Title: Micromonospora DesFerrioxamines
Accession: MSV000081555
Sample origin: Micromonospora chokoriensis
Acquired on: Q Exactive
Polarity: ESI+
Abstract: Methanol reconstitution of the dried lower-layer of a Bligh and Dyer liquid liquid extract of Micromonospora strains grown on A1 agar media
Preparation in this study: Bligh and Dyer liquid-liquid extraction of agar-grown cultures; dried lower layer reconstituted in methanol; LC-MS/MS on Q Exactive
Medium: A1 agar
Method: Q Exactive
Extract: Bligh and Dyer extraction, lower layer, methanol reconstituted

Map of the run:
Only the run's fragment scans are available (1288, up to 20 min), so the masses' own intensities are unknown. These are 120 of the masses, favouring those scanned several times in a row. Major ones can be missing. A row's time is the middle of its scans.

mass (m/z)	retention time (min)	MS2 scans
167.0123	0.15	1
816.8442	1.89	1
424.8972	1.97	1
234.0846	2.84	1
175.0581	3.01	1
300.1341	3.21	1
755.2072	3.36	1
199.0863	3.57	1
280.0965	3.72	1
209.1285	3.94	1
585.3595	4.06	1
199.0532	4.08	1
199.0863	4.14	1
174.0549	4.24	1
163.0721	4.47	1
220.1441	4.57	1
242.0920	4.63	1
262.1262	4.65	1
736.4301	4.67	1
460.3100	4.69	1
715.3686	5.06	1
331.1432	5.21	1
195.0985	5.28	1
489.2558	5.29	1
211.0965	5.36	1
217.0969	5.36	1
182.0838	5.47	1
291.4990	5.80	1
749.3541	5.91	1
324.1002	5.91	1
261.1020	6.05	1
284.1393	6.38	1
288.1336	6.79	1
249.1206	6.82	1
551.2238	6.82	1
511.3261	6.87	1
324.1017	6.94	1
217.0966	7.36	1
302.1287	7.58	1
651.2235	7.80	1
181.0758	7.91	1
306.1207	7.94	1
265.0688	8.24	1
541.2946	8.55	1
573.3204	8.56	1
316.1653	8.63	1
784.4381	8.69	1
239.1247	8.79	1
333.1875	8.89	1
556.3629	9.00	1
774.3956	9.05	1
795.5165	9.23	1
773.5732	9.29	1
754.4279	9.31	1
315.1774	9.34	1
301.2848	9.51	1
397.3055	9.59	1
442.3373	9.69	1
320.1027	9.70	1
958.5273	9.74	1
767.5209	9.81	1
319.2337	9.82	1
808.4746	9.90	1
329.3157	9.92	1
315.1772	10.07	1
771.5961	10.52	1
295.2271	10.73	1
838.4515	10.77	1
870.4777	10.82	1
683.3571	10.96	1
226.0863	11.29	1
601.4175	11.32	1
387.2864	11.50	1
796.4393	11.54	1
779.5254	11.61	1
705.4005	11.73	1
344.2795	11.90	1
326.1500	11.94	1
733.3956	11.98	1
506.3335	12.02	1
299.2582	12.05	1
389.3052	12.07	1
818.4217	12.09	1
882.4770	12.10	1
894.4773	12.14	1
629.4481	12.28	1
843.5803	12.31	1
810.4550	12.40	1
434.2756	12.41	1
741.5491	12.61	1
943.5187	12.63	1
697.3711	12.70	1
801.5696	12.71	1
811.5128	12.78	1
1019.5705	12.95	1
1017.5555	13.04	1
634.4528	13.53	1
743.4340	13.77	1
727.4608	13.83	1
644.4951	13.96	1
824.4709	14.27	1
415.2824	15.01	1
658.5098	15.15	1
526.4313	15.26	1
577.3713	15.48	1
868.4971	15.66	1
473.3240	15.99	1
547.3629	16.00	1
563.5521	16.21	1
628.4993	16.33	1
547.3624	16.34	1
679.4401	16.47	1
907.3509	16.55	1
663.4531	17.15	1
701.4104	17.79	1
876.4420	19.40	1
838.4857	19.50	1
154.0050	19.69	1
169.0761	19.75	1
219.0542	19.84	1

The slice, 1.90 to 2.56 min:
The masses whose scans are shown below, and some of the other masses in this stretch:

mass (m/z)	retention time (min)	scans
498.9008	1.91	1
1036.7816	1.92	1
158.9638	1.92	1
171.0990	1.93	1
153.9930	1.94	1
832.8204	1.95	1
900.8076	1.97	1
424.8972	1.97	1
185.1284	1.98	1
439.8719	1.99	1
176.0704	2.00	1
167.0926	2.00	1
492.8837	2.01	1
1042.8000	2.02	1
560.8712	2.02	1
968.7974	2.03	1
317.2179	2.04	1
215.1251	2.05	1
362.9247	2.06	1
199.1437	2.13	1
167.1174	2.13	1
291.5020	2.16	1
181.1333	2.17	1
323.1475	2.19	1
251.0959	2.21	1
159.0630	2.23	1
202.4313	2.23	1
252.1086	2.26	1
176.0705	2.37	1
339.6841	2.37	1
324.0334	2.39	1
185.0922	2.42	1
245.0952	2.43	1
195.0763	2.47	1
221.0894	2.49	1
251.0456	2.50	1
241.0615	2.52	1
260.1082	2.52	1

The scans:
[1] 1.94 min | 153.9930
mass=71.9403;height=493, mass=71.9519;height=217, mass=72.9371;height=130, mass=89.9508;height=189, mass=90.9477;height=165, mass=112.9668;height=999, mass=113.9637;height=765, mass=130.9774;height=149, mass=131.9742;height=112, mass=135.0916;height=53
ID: Reads as inorganic or metal-containing ion. Estimated probability 0.80.

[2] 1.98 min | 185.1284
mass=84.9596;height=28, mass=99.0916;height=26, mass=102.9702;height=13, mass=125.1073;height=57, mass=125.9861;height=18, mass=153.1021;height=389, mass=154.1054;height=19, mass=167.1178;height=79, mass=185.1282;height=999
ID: Peaks explained: 167.1178 C9H15N2O+, 153.1021 C8H13N2O+, 125.1073 C7H13N2+. Composition C9H17N2O2+; not identified further. Estimated probability 1.00.

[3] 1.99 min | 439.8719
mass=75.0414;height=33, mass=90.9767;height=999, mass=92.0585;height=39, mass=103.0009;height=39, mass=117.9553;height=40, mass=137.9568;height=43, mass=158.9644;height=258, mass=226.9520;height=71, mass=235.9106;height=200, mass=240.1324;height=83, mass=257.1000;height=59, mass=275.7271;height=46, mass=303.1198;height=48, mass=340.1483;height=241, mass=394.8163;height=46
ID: Reads as inorganic or metal-containing ion. Estimated probability 0.65.

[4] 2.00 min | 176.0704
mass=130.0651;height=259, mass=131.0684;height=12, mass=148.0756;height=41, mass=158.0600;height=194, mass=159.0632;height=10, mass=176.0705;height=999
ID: Assigned product ions: 158.0600 C10H8NO+, 148.0756 C9H10NO+, 130.0651 C9H8N+. C10H10NO2+; most likely C10H9NO2 as [M+H]+. No structure assigned. Estimated probability 0.95.

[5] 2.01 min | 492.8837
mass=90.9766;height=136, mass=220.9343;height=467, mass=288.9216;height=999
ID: Reads as inorganic or metal-containing ion. Estimated probability 0.80.

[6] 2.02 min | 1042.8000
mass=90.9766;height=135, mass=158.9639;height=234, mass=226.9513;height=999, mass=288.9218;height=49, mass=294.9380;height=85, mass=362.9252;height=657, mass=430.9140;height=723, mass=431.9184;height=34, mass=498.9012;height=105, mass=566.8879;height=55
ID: Reads as salt cluster ion. Estimated probability 0.90.

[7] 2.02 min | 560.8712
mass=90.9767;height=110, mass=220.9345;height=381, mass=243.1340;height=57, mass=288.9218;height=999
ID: Reads as inorganic or metal-containing ion. Estimated probability 0.80.

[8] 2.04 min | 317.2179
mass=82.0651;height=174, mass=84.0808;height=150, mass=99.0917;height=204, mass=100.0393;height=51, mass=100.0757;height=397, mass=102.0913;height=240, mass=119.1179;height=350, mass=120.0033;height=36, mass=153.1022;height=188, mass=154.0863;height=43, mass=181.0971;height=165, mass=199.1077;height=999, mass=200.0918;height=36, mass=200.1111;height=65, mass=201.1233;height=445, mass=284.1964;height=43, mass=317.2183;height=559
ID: Assigned product ions: 201.1233 C9H17N2O3+, 199.1077 C9H15N2O3+, 119.1179 C5H15N2O+, 100.0757 C5H10NO+. C14H29N4O4+; most likely C14H28N4O4 as [M+H]+. No structure assigned. Estimated probability 0.89.
Structure candidates for C14H28N4O4 [M+H]+, most likely first: 0.22 NCCCCCN(O)C(=O)CCC(=O)NCCCCC=NO (in silico) | 0.78 none of these

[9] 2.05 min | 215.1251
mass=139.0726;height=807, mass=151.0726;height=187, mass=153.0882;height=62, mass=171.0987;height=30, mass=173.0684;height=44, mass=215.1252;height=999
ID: Tentatively 2-N,4-N-bis(methoxymethyl)-1,3,5-triazine-2,4,6-triamine, COCNc1nc(N)nc(NCOC)n1 or a related isomer (C7H14N6O2, [M+H]+). Estimated probability 0.51.

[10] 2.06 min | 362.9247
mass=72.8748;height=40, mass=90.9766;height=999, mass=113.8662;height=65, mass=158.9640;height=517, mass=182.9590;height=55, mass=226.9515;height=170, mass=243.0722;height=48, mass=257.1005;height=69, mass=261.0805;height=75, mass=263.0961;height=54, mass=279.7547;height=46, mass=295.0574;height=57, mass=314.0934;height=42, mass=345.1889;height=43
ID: Reads as salt cluster ion. Estimated probability 0.80.

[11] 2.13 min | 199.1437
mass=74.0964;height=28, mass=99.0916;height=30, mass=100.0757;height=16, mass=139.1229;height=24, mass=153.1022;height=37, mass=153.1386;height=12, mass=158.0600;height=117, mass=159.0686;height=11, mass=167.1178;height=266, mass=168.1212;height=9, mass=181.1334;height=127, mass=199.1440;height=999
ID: Mass differences fit H2O to 181.1334, CH4O to 167.1178, C2H6O to 153.1022. Peaks explained: 181.1334 C10H17N2O+, 167.1178 C9H15N2O+. C10H19N2O2+; most likely C10H18N2O2 as [M+H]+. No structure assigned. Estimated probability 0.88.

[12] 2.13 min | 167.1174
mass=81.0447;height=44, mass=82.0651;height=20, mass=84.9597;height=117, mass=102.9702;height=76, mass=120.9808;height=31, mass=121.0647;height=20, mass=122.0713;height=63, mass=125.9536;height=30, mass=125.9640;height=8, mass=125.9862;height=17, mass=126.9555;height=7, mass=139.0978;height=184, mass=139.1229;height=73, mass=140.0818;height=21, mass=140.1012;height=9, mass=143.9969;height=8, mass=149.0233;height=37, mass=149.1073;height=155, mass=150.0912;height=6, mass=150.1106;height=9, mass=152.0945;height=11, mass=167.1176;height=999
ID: Mass differences fit H2O to 149.1073, CO to 139.1229. Composition C9H15N2O+; not identified further. This scan alone may not settle the call.

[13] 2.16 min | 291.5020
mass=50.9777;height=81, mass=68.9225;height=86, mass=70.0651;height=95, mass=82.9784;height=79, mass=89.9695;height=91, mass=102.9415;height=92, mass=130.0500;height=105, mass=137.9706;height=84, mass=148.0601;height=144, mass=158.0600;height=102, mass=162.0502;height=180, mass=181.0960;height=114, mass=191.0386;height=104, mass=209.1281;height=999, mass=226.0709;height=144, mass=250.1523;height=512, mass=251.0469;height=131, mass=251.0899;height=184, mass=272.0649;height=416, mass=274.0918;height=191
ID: Low-mass fragments fit 70.0651 C4H8N+. No formula scored well. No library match.

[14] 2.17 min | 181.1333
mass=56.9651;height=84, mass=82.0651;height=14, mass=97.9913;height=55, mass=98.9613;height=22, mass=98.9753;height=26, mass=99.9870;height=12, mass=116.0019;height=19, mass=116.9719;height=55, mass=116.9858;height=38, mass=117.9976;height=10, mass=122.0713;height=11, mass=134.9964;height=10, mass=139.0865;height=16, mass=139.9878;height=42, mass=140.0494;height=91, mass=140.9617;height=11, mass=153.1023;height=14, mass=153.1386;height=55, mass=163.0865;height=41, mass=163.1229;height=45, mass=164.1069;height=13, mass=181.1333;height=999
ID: Mass differences fit H2O to 163.1229, CO to 153.1386, C2H4 to 153.1023, C3H6 to 139.0865. Fragments: 163.1229 C10H15N2+, 153.1386 C9H17N2+, 139.0865 C7H11N2O+. Best ion formula, uncertain: C10H17N2O+.

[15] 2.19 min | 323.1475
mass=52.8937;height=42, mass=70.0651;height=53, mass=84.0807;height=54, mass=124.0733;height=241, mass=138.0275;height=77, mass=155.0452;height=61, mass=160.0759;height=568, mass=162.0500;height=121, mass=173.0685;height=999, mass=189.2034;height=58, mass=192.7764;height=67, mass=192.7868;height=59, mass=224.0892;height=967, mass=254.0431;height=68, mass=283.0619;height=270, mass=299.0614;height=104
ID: Fragments: 173.0685 C8H10N2NaO+, 160.0759 C10H10NO+, 124.0733 C5H11NNaO+. Best ion formula, uncertain: C16H20N4NaO2+. Estimated probability 0.76.

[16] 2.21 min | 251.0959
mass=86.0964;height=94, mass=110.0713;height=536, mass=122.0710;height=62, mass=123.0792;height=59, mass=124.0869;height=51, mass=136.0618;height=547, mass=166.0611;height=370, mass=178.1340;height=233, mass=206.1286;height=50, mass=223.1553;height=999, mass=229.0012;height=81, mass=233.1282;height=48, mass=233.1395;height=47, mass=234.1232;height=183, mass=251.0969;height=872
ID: Low-mass fragments fit 124.0869 C6H10N3+, 122.0710 C6H8N3+, 86.0964 C5H12N+. No formula scored well. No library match.

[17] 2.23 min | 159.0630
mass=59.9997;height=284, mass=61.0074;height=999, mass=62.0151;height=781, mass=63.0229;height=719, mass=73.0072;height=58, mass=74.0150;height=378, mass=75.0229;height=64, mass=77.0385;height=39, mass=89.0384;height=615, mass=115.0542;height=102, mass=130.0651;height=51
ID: No formula scored well. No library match.

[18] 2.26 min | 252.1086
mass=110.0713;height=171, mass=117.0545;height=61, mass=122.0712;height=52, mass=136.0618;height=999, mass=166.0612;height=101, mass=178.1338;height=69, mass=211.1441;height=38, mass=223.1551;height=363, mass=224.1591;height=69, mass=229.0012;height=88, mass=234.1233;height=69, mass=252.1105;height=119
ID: Fragment formulas: 166.0612 C7H8N3O2+, 136.0618 C5H6N5+, 122.0712 C6H8N3+, 117.0545 C5H9O3+, 110.0713 C5H8N3+. Composition C10H14N5O3+; not identified further. Estimated probability 0.99.
Structure candidates for C10H13N5O3 [M+H]+, most likely first: 0.10 Deoxyadenosine, Nc1ncnc2c1ncn2C1CC(O)C(CO)O1 | 0.08 Oxetanocin A, Nc1ncnc2c1ncn2C1OC(CO)C1CO | 0.07 cordycepin, Nc1ncnc2c1ncn2C1OC(CO)CC1O | 0.75 none of these

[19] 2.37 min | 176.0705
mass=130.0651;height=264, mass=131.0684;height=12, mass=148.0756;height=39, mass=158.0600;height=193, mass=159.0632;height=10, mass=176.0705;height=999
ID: Assigned ions: 158.0600 C10H8NO+, 130.0651 C9H8N+. C10H10NO2+; most likely C10H9NO2 as [M+H]+. No structure assigned. Estimated probability 0.95.

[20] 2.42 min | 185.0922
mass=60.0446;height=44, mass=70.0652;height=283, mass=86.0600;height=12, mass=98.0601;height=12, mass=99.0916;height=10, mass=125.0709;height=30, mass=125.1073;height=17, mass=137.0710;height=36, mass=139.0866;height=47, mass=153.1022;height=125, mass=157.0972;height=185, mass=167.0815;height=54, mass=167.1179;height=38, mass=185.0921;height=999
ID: Assigned product ions: 167.0815 C8H11N2O2+, 157.0972 C7H13N2O2+, 139.0866 C7H11N2O+, 70.0652 C4H8N+. Composition C8H13N2O3+; not identified further. Estimated probability 1.00.
Structure candidates for C8H12N2O3 [M+H]+, most likely first: 0.17 O=C1NC(CO)C(=O)N2CCCC12 | 0.83 none of these

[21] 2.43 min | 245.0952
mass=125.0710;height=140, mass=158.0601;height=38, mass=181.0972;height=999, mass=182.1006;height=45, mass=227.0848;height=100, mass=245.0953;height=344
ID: Assigned product ions: 227.0848 C10H15N2O2S+, 181.0972 C9H13N2O2+, 125.0710 C6H9N2O+. C10H17N2O3S+; most likely C10H16N2O3S as [M+H]+. No structure assigned. Estimated probability 0.98. Likely class: Carboxylic acids and derivatives.
Structure candidates for C10H16N2O3S [M+H]+, most likely first: 0.37 Cyclo(L-Pro-OMet), C[S+]([O-])CCC1NC(=O)C2CCCN2C1=O | 0.63 none of these

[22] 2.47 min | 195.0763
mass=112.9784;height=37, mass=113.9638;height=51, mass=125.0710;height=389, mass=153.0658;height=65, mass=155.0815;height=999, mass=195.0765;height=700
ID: Fragment formulas: 153.0658 C7H9N2O2+, 125.0710 C6H9N2O+. Best ion formula, uncertain: C9H11N2O3+. Estimated probability 0.66.

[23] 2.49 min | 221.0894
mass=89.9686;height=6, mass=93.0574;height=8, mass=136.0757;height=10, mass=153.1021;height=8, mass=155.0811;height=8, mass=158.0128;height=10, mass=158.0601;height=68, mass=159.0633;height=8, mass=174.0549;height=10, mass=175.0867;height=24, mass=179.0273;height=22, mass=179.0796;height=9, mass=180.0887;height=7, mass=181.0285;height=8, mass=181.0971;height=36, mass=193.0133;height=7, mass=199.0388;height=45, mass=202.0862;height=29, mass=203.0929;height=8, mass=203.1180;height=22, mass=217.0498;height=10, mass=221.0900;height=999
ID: Mass differences fit C2H2O to 179.0796. Best ion formula, uncertain: C9H14N2NaO3+. This scan alone may not settle the call.

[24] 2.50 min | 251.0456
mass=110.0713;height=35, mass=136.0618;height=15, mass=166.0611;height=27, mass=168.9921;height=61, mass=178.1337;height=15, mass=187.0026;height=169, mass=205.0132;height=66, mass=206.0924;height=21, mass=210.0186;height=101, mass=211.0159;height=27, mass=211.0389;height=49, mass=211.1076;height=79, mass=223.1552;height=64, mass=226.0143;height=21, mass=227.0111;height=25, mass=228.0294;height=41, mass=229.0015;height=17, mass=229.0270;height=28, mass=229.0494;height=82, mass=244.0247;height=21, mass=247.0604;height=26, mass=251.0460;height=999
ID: Low-mass fragments fit 110.0713 C5H8N3+. Often a marker: 110.0713 (histidine immonium); isomers are possible. No formula scored well. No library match.

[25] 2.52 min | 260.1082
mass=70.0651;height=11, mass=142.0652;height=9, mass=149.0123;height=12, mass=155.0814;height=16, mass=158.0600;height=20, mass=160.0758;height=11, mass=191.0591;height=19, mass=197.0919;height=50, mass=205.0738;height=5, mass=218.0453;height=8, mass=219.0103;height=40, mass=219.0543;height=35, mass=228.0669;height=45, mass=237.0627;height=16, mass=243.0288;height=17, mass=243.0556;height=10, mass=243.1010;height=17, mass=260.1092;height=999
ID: Low-mass fragments fit 142.0652 C10H8N+, 70.0651 C4H8N+. Often a marker: 70.0651 (proline immonium); isomers are possible. No formula scored well. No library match.

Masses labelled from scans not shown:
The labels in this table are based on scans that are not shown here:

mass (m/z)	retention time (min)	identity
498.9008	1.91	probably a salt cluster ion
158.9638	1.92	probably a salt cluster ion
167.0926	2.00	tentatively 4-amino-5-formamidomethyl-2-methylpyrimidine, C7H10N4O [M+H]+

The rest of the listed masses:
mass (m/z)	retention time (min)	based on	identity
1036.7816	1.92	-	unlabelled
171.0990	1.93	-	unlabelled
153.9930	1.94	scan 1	probably an inorganic or metal-containing ion
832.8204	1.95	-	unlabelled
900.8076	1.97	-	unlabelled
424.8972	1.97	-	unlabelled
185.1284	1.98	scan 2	C9H17N2O2+
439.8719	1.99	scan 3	probably an inorganic or metal-containing ion
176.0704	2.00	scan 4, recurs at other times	probably C10H9NO2 [M+H]+ (perhaps background, or a peak's tail)
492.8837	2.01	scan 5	probably an inorganic or metal-containing ion
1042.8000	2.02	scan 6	probably a salt cluster ion
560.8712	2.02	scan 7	probably an inorganic or metal-containing ion
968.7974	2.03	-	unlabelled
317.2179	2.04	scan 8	probably C14H28N4O4 [M+H]+
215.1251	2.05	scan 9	tentatively 2-N,4-N-bis(methoxymethyl)-1,3,5-triazine-2,4,6-triamine or an isomer, C7H14N6O2 [M+H]+, usually a lab contaminant
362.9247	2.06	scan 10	probably a salt cluster ion
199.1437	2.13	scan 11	probably C10H18N2O2 [M+H]+
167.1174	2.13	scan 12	probably C9H15N2O+
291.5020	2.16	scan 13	unlabelled
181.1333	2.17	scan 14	tentatively C10H17N2O+
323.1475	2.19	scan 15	tentatively C16H20N4NaO2+
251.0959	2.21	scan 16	unlabelled
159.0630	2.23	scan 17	unlabelled
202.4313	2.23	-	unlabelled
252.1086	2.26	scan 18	C10H14N5O3+
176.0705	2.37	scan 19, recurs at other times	probably C10H9NO2 [M+H]+ (perhaps background, or a peak's tail)
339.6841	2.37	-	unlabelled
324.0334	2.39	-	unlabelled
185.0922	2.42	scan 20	C8H13N2O3+
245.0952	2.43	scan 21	probably C10H16N2O3S [M+H]+
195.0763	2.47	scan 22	tentatively C9H11N2O3+
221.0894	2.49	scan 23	tentatively C9H14N2NaO3+
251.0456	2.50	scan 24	unlabelled
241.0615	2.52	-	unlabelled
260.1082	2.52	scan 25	unlabelled